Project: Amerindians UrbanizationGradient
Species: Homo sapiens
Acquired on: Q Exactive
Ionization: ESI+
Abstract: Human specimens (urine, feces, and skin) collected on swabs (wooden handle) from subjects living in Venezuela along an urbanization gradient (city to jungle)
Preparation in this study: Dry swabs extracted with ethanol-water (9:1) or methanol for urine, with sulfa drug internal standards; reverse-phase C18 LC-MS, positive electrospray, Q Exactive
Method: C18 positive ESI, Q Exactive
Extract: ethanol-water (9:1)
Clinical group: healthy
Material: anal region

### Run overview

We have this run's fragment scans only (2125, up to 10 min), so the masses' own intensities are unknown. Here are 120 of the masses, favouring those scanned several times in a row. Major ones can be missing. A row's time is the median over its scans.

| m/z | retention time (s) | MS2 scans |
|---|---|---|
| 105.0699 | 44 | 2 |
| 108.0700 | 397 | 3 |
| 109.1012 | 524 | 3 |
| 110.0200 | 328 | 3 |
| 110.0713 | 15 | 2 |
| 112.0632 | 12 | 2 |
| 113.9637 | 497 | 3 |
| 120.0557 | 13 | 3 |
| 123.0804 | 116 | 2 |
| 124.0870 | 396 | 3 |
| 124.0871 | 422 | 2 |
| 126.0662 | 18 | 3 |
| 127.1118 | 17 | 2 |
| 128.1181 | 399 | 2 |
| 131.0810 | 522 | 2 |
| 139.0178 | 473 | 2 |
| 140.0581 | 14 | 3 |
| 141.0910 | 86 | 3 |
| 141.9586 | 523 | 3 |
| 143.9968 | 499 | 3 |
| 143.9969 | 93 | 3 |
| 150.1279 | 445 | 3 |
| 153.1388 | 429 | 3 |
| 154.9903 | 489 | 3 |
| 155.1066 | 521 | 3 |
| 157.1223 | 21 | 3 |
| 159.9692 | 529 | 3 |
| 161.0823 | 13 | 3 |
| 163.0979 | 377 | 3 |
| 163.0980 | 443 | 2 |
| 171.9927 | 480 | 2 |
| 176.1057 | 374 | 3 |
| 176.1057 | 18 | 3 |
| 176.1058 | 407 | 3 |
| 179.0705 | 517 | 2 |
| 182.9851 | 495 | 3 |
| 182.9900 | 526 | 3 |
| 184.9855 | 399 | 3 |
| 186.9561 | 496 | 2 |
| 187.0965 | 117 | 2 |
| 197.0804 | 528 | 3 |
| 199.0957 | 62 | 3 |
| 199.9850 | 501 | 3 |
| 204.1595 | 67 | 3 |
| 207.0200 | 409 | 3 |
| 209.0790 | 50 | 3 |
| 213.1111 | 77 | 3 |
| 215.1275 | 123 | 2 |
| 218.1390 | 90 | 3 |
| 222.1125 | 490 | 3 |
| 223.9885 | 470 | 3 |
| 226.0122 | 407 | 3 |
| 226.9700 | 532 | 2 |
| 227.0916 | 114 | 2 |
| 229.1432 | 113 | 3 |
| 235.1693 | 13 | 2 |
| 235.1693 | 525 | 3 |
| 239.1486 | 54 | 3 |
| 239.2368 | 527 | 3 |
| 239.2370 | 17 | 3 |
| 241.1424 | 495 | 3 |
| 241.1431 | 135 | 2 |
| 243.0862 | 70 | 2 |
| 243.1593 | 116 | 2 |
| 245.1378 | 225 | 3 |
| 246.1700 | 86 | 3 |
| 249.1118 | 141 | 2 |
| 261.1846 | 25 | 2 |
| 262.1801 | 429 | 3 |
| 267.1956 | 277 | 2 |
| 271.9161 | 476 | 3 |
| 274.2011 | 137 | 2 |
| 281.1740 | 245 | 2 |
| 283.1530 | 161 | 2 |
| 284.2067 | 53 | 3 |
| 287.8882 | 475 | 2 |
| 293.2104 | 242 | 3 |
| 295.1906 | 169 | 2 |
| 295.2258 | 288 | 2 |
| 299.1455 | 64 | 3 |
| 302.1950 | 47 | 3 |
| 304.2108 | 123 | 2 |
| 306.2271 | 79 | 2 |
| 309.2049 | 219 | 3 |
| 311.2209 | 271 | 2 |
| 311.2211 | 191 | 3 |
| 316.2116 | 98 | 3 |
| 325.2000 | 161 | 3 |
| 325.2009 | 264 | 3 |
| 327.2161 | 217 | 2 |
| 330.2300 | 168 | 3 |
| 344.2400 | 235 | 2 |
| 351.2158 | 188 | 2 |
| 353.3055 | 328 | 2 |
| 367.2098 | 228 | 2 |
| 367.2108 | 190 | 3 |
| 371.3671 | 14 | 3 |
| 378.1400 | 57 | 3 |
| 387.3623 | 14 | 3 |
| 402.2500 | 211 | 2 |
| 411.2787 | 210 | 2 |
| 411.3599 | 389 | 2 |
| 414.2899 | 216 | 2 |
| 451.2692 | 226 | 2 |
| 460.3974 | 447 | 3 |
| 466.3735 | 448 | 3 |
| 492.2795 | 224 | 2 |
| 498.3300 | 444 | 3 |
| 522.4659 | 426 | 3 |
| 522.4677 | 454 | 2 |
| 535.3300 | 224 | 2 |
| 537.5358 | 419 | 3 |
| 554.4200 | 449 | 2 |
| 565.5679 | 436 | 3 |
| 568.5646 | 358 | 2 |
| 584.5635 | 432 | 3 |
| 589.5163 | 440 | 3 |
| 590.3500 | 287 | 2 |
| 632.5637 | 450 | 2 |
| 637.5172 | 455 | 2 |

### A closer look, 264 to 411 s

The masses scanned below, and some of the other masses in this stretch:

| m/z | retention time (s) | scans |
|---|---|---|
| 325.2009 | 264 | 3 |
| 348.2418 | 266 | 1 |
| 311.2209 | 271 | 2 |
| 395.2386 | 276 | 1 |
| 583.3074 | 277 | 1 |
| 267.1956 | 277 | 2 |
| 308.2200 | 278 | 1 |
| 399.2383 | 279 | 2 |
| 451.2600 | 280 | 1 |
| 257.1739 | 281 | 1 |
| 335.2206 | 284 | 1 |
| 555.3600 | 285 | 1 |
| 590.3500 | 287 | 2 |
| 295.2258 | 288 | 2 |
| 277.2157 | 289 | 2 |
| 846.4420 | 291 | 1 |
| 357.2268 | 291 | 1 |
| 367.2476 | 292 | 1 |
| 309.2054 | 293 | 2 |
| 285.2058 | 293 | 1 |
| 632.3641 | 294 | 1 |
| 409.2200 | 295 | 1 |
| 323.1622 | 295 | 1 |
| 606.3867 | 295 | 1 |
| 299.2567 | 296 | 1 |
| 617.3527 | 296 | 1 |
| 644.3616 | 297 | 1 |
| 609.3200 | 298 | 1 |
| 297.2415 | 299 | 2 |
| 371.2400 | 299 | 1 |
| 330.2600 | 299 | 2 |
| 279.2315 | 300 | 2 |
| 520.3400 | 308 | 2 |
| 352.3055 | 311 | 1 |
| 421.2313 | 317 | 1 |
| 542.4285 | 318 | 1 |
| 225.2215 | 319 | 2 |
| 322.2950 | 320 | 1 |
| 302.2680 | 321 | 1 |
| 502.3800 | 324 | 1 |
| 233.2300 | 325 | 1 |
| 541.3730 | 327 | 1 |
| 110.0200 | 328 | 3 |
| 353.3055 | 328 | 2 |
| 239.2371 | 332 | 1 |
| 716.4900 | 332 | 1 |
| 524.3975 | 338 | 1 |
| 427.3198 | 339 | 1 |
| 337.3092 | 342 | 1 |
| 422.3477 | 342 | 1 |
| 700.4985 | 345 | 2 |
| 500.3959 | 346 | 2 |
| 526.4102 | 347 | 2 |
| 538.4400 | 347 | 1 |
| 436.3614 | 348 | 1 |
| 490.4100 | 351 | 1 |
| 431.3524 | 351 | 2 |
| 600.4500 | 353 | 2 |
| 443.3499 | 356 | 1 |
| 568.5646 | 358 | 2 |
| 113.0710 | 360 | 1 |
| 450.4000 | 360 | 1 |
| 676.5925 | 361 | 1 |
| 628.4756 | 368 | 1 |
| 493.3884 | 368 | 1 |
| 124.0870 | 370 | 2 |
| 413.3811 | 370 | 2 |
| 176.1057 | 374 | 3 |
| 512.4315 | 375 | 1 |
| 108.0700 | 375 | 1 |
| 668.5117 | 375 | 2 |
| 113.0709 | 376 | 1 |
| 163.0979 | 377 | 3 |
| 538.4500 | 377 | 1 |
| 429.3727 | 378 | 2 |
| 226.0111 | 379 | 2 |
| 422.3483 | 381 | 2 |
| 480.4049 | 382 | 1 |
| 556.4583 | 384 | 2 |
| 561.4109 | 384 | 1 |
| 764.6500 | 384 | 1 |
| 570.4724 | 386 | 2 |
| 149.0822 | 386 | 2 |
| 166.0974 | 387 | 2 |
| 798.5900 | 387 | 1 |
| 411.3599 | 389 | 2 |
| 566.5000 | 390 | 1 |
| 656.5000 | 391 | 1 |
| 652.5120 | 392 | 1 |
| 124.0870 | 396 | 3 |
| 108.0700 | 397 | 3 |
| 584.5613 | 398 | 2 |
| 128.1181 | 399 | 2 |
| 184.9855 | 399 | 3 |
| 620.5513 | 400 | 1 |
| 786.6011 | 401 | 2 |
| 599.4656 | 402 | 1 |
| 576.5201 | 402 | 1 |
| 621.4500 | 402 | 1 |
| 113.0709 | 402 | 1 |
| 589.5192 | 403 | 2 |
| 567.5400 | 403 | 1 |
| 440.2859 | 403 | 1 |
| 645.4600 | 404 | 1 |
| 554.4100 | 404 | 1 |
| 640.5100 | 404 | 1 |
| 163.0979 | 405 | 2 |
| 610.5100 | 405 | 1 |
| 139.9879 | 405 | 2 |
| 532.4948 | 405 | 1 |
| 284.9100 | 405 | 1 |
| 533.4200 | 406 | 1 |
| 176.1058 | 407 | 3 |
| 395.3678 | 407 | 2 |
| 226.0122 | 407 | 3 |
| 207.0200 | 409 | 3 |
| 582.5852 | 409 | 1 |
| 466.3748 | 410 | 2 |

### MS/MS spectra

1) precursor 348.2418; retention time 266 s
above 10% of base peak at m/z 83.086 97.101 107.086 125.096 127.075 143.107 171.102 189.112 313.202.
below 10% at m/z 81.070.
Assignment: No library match. Formula: undetermined. By mass alone: 143.107 C8H15O2+, 127.075 C7H11O2+, 107.086 C8H11+, 97.101 C7H13+, 83.086 C6H11+.

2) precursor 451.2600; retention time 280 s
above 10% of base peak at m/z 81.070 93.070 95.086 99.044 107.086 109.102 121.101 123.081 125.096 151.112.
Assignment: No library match. Candidate ion formulas, none certain: C27H35N2O4+, score 0.29. By mass alone: 107.086 C8H11+, 99.044 C5H7O2+, 95.086 C7H11+, 93.070 C7H9+, 81.070 C6H9+.

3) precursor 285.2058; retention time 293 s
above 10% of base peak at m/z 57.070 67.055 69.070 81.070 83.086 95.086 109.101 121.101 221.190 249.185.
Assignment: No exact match. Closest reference: Nephrosteranic acid, CCCCCCCCCCCC1OC(=O)C(C)C1C(=O)O ([M+H]+ 299.2217), shifted by -14.0157 (-CH2). So [M+H]+ of C16H28O4. Probably one CH2 fewer (demethylated form or lower homolog); the site is not known. The scaffold is a hypothesis.

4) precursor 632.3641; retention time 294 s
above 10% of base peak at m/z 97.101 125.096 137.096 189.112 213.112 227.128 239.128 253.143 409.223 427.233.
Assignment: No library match. Candidate ion formulas, none certain: C31H54NO12+, score 0.57. By mass alone: 137.096 C9H13O+, 97.101 C7H13+.

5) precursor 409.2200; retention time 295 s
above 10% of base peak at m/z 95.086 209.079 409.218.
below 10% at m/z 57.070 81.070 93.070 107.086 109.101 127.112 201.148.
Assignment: Best ion formula, uncertain: C20H34NaO7+. Another ion of the same compound would help confirm this. Estimated probability 0.69.

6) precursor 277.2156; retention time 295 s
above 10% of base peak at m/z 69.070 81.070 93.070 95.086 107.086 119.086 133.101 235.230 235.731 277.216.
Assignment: Ion formula C18H29O2+; adduct and structure open. Estimated probability 1.00.

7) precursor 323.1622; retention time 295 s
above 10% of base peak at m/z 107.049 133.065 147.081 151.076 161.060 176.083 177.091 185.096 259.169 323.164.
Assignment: Comes out with scan 3, and the two masses fit one molecule, C16H28O4, as [M+H]+ there and [M+K]+ here. Without that clue: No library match. Candidate ion formulas, none certain: C19H24NaO3+, score 0.15. By mass alone: 107.049 C7H7O+.

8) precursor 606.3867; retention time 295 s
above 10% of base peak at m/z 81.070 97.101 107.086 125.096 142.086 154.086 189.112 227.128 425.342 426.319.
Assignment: Best ion formula, uncertain: C30H56NO11+. A better scan would help confirm this. Estimated probability 0.79.

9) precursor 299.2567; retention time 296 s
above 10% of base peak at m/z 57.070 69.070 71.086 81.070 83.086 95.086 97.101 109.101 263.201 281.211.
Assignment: C18H35O3+; most likely C18H34O3 as [M+H]+. No structure assigned. Estimated probability 0.76.

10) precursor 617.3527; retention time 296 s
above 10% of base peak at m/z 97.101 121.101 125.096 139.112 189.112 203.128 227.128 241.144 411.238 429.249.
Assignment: Assigned ions: 227.128 C12H19O4+, 189.112 C9H17O4+, 97.101 C7H13+. Best ion formula, uncertain: C31H53O12+.

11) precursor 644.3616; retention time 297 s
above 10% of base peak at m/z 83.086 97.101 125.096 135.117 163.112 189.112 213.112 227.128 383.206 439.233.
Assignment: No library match. Candidate ion formulas, none certain: C32H54NO12+, score 0.15. By mass alone: 163.112 C11H15O+, 135.117 C10H15+, 97.101 C7H13+, 83.086 C6H11+.

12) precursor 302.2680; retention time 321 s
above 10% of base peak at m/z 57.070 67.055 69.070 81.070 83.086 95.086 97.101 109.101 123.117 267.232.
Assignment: Assigned product ions: 109.101 C8H13+, 97.101 C7H13+, 95.086 C7H11+, 83.086 C6H11+, 81.070 C6H9+, 69.070 C5H9+. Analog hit: Neodihydroprotolichesterinic acid | CC1C(=O)OC(CCCCCCCCCC(C)(C)C)C1C(=O)O | [M+NH4]+ | delta -42.0106 | -C2H2O. Formula C17H32O3, [M+NH4]+. The link is tentative.

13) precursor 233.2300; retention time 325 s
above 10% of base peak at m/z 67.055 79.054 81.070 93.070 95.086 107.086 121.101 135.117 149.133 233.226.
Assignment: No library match. Formula: undetermined.

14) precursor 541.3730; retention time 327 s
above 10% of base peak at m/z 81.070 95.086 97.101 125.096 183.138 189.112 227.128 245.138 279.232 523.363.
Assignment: Best ion formula, uncertain: C30H53O8+. Estimated probability 0.56.

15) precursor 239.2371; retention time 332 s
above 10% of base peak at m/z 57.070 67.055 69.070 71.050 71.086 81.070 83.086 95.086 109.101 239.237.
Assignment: Level 3: related to FA 18:1, with -C2H4O (-44.0262 Da). Ion C16H31O+, neutral C16H30O. The formula is firmer than the structure.

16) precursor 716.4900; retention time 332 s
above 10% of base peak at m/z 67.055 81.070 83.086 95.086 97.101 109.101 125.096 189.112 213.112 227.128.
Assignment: C38H70NO11+; most likely C38H66O11 as [M+NH4]+. No structure assigned. Estimated probability 0.90.

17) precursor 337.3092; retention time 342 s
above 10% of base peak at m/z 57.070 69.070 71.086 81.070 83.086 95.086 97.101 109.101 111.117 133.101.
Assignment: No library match. Formula: undetermined. By mass alone: 97.101 C7H13+, 95.086 C7H11+, 83.086 C6H11+, 81.070 C6H9+, 69.070 C5H9+.

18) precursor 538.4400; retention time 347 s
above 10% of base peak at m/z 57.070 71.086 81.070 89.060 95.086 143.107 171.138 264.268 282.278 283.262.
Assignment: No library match. Formula: undetermined. By mass alone: 95.086 C7H11+, 89.060 C4H9O2+, 81.070 C6H9+, 71.086 C5H11+, 57.070 C4H9+.

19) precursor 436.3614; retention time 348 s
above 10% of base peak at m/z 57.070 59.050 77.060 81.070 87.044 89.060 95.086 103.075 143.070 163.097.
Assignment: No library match. Candidate ion formulas, none certain: C23H50NO6+, score 0.31. By mass alone: 103.075 C5H11O2+, 89.060 C4H9O2+, 87.044 C4H7O2+, 77.060 C3H9O2+, 59.050 C3H7O+.

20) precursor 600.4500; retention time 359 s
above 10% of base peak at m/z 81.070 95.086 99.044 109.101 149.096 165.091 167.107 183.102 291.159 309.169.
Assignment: Assigned product ions: 309.169 C17H25O5+, 291.159 C17H23O4+, 183.102 C10H15O3+, 167.107 C10H15O2+, 149.096 C10H13O+, 81.070 C6H9+. C33H62NO8+; most likely C33H58O8 as [M+NH4]+. No structure assigned. Estimated probability 0.97.

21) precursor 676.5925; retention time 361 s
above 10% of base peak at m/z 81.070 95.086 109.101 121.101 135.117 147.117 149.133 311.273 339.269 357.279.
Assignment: C42H78NO5+; most likely C42H74O5 as [M+NH4]+. No structure assigned. Estimated probability 0.95. Class: Steroids and steroid derivatives.
Ranked candidates for C42H74O5 [M+NH4]+: CCCCCCCCCCCCCCCCCC(=O)OC1CCC2(C)C(C1)CC(O)C1C2CCC2(C)C(C(C)CCC(=O)O)CCC12 (in silico) 0.07; CCCCCCCCCCCCCCCCCC(=O)OC1CCC2(C)C(CCC3C2CC(O)C2(C)C(C(C)CCC(=O)O)CCC32)C1 0.04; CCCCCCCCCCCCCCCC(=O)OC1CCC2(C)C(CCC3C2CC(O)C2(C)C(C(C)CCC(=O)OCC)CCC32)C1 (in silico) 0.03; none of these 0.86

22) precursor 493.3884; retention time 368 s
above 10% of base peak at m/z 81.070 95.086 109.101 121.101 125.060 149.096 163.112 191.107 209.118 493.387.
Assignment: Best ion formula, uncertain: C30H53O5+. Another ion of the same compound would help confirm this. Estimated probability 0.66.

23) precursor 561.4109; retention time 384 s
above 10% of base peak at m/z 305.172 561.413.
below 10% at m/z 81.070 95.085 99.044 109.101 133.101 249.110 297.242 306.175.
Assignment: Assigned ions: 305.172 C16H26NaO4+, 99.044 C5H7O2+, 95.085 C7H11+, 81.070 C6H9+. C32H58NaO6+; most likely C32H58O6 as [M+Na]+. No structure assigned. Estimated probability 0.94.

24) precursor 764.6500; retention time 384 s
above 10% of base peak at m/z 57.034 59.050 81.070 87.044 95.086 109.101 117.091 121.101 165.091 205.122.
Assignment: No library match. Formula: undetermined. By mass alone: 95.086 C7H11+, 87.044 C4H7O2+, 81.070 C6H9+, 59.050 C3H7O+, 57.034 C3H5O+.

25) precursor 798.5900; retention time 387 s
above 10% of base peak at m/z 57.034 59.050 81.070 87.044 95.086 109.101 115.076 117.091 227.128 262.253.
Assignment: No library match. Formula: undetermined. By mass alone: 115.076 C6H11O2+, 95.086 C7H11+, 87.044 C4H7O2+, 59.050 C3H7O+, 57.034 C3H5O+.

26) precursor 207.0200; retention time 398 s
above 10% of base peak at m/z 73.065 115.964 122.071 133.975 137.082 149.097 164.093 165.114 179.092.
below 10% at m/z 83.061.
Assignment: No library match. Formula: undetermined.

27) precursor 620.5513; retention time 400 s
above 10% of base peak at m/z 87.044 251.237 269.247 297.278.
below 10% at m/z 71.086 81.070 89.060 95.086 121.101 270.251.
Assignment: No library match. Formula: undetermined. By mass alone: 95.086 C7H11+, 89.060 C4H9O2+, 87.044 C4H7O2+, 81.070 C6H9+, 71.086 C5H11+.

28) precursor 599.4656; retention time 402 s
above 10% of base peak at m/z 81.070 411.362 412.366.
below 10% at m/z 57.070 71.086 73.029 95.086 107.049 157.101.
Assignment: C38H63O5+; most likely C38H62O5 as [M+H]+. No structure assigned. Estimated probability 0.79. Class: Steroids and steroid derivatives.
Ranked candidates for C38H62O5 [M+H]+: CCC(CCC(C)C1CCC2C3C(=O)C=C4CC(OC(=O)CCCCCCCC(=O)O)CCC4(C)C3CCC12C)C(C)C (in silico) 0.13; CCCCCCCCCCCCC=CC12C(=O)OC3(C)OC4(C)OC(=O)C(=CC1CCCCCCCCCCCC)C4C32 0.06; none of these 0.81

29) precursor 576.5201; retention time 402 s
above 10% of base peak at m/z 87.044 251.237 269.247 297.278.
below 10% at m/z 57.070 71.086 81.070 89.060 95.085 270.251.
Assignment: Best ion formula, uncertain: C33H70NO6+. Another ion of the same compound would help confirm this. Estimated probability 0.51.

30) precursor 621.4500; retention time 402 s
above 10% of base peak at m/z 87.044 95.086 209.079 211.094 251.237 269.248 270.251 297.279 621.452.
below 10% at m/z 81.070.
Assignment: C38H62NaO5+; most likely C38H62O5 as [M+Na]+. No structure assigned. Another ion of the same compound would help confirm this. Estimated probability 0.74.

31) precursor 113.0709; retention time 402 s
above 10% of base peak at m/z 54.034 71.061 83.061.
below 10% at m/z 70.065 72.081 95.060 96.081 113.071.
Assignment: Assigned ions: 83.061 C4H7N2+, 54.034 C3H4N+. C5H9N2O+; most likely C5H8N2O as [M+H]+. No structure assigned. Estimated probability 0.77.

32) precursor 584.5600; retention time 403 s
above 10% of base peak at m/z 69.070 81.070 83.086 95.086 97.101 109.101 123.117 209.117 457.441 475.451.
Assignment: Assigned ions: 97.101 C7H13+, 95.086 C7H11+, 81.070 C6H9+. Best ion formula, uncertain: C36H74NO4+. Estimated probability 0.63.

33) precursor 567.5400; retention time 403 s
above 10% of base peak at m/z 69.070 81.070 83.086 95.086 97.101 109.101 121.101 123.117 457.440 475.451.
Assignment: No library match. Formula: undetermined. By mass alone: 109.101 C8H13+, 97.101 C7H13+, 95.086 C7H11+, 83.086 C6H11+, 81.070 C6H9+.

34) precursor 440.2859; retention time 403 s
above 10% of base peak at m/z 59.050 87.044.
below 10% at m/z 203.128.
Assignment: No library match. Candidate ion formulas, none certain: C20H42NO9+, score 0.87. The first would be C20H38O9 as [M+NH4]+. Under C20H42NO9+: assigned ions: 87.044 C4H7O2+, 59.050 C3H7O+.

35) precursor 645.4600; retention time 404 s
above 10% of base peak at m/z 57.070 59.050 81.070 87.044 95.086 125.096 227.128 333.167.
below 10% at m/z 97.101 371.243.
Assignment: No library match. Formula: undetermined. By mass alone: 95.086 C7H11+, 87.044 C4H7O2+, 81.070 C6H9+, 59.050 C3H7O+, 57.070 C4H9+.

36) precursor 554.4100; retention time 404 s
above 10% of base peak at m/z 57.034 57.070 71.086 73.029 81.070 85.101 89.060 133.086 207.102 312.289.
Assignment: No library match. Formula: undetermined. By mass alone: 89.060 C4H9O2+, 85.101 C6H13+, 73.029 C3H5O2+, 71.086 C5H11+, 57.070 C4H9+.

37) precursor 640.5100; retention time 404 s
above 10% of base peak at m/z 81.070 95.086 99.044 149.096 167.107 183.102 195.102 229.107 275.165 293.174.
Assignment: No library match. Formula: undetermined. By mass alone: 99.044 C5H7O2+, 95.086 C7H11+, 81.070 C6H9+.

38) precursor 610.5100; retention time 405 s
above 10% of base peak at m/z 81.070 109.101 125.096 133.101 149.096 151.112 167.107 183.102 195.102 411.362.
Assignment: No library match. Formula: undetermined. By mass alone: 151.112 C10H15O+, 149.096 C10H13O+, 109.101 C8H13+, 81.070 C6H9+.

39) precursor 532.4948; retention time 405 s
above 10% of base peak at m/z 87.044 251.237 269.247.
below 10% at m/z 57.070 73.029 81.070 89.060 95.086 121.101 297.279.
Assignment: Best ion formula, uncertain: C31H66NO5+. Another ion of the same compound would help confirm this. Estimated probability 0.63.

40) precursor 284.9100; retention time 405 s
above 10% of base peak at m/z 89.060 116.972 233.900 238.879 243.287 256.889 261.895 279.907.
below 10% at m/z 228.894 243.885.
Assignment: Reads as inorganic or metal-containing ion. Estimated probability 0.80.

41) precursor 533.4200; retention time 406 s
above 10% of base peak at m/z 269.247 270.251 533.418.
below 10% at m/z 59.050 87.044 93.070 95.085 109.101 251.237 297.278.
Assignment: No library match. Formula: undetermined. By mass alone: 109.101 C8H13+, 95.085 C7H11+, 93.070 C7H9+, 87.044 C4H7O2+, 59.050 C3H7O+.

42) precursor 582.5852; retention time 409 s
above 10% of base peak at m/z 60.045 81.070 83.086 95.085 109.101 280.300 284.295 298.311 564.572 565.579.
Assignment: C37H76NO3+ fits the precursor's mass; [M+H]+ of C37H75NO3. Structure not assigned.

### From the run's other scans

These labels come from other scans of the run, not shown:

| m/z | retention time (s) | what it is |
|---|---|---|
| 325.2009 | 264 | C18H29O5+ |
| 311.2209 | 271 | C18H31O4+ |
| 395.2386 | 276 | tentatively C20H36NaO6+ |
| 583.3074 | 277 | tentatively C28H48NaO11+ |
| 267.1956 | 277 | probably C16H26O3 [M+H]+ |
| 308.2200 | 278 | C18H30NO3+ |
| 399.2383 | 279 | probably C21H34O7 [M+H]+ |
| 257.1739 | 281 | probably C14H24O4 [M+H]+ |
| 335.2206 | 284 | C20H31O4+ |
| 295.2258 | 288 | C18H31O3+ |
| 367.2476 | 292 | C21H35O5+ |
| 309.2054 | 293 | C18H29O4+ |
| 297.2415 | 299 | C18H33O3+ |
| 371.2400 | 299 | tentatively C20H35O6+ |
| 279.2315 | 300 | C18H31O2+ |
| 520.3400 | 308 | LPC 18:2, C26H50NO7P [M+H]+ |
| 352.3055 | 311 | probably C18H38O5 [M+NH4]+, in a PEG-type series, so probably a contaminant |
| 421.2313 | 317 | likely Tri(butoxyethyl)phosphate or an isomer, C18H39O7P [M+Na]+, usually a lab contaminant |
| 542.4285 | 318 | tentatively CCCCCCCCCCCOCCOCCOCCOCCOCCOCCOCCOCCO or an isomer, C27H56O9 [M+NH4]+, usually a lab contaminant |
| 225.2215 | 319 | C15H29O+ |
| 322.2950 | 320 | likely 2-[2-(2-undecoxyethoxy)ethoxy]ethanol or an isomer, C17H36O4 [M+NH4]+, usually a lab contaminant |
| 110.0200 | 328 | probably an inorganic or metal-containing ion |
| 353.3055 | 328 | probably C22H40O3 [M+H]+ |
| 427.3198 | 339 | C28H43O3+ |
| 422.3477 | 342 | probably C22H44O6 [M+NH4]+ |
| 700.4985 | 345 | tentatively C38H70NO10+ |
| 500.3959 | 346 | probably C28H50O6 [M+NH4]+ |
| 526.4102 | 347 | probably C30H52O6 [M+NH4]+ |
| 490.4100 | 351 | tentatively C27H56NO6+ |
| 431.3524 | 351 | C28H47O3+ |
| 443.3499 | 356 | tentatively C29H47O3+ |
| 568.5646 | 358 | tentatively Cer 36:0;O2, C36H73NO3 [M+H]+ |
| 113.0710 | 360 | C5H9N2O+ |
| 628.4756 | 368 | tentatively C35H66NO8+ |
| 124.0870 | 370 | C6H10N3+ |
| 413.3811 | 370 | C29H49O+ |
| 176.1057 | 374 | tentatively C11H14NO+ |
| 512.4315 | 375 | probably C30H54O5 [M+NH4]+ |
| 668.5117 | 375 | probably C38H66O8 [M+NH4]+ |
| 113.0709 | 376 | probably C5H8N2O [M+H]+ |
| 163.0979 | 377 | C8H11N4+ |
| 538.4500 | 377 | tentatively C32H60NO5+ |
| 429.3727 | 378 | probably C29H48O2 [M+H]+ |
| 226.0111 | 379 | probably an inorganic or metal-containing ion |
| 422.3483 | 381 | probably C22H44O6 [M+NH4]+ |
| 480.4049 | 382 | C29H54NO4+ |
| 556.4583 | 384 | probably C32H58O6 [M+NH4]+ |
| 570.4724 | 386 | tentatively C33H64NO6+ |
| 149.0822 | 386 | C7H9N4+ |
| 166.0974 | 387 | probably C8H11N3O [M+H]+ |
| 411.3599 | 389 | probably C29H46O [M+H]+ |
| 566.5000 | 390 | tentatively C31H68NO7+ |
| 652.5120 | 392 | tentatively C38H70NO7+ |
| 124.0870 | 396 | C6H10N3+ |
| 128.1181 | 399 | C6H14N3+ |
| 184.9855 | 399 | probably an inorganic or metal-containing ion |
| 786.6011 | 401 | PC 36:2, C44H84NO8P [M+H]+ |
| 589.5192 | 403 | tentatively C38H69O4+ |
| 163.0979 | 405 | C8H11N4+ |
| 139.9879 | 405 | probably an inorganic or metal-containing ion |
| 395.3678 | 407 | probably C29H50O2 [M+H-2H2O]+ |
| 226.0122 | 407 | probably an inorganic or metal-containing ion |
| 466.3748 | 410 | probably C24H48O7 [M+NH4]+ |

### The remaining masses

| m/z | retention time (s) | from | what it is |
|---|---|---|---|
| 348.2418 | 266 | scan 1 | unassigned |
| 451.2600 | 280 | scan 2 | unassigned |
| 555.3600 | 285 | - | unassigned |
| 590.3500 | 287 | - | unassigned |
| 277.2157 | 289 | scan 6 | C18H29O2+ |
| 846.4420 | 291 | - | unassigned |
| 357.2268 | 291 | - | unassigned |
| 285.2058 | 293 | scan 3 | probably C16H28O4 [M+H]+ |
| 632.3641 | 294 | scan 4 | unassigned |
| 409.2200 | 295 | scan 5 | tentatively C20H34NaO7+ |
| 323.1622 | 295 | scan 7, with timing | probably [M+K]+ of the molecule that gives 285.2058 (C16H28O4) |
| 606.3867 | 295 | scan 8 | tentatively C30H56NO11+ |
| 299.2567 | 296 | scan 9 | probably C18H34O3 [M+H]+ |
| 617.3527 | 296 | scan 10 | tentatively C31H53O12+ |
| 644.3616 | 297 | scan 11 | unassigned |
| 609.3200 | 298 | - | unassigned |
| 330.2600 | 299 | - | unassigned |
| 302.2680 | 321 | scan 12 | probably C17H32O3 [M+NH4]+ |
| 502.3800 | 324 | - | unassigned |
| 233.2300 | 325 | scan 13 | unassigned |
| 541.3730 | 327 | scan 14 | tentatively C30H53O8+ |
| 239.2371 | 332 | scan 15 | C16H31O+ |
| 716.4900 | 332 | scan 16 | probably C38H66O11 [M+NH4]+ |
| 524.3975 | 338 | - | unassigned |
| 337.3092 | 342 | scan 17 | unassigned |
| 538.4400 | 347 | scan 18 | unassigned |
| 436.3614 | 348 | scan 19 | unassigned |
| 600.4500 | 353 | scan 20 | probably C33H58O8 [M+NH4]+ |
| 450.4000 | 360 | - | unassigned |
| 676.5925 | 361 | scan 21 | probably C42H74O5 [M+NH4]+ |
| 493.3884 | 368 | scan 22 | tentatively C30H53O5+ |
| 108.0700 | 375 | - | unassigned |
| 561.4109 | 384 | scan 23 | probably C32H58O6 [M+Na]+ |
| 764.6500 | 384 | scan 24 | unassigned |
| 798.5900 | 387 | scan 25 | unassigned |
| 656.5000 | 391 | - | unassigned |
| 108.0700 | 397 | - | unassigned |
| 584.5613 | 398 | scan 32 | tentatively C36H74NO4+ |
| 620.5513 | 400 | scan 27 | unassigned |
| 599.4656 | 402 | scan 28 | probably C38H62O5 [M+H]+ |
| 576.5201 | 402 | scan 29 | tentatively C33H70NO6+ |
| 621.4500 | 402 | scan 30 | probably C38H62O5 [M+Na]+ |
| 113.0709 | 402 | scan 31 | probably C5H8N2O [M+H]+ |
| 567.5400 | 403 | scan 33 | unassigned |
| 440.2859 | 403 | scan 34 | unassigned |
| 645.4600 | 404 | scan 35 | unassigned |
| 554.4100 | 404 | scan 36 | unassigned |
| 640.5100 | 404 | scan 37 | unassigned |
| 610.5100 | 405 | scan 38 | unassigned |
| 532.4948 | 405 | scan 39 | tentatively C31H66NO5+ |
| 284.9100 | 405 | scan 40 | probably an inorganic or metal-containing ion |
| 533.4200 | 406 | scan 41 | unassigned |
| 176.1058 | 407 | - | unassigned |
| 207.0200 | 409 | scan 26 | unassigned |
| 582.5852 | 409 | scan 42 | probably C37H75NO3 [M+H]+ |

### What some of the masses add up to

- At 293 s, 2 masses probably come from one molecule, C16H28O4: 285.2058 [M+H]+ and 323.1622 [M+K]+.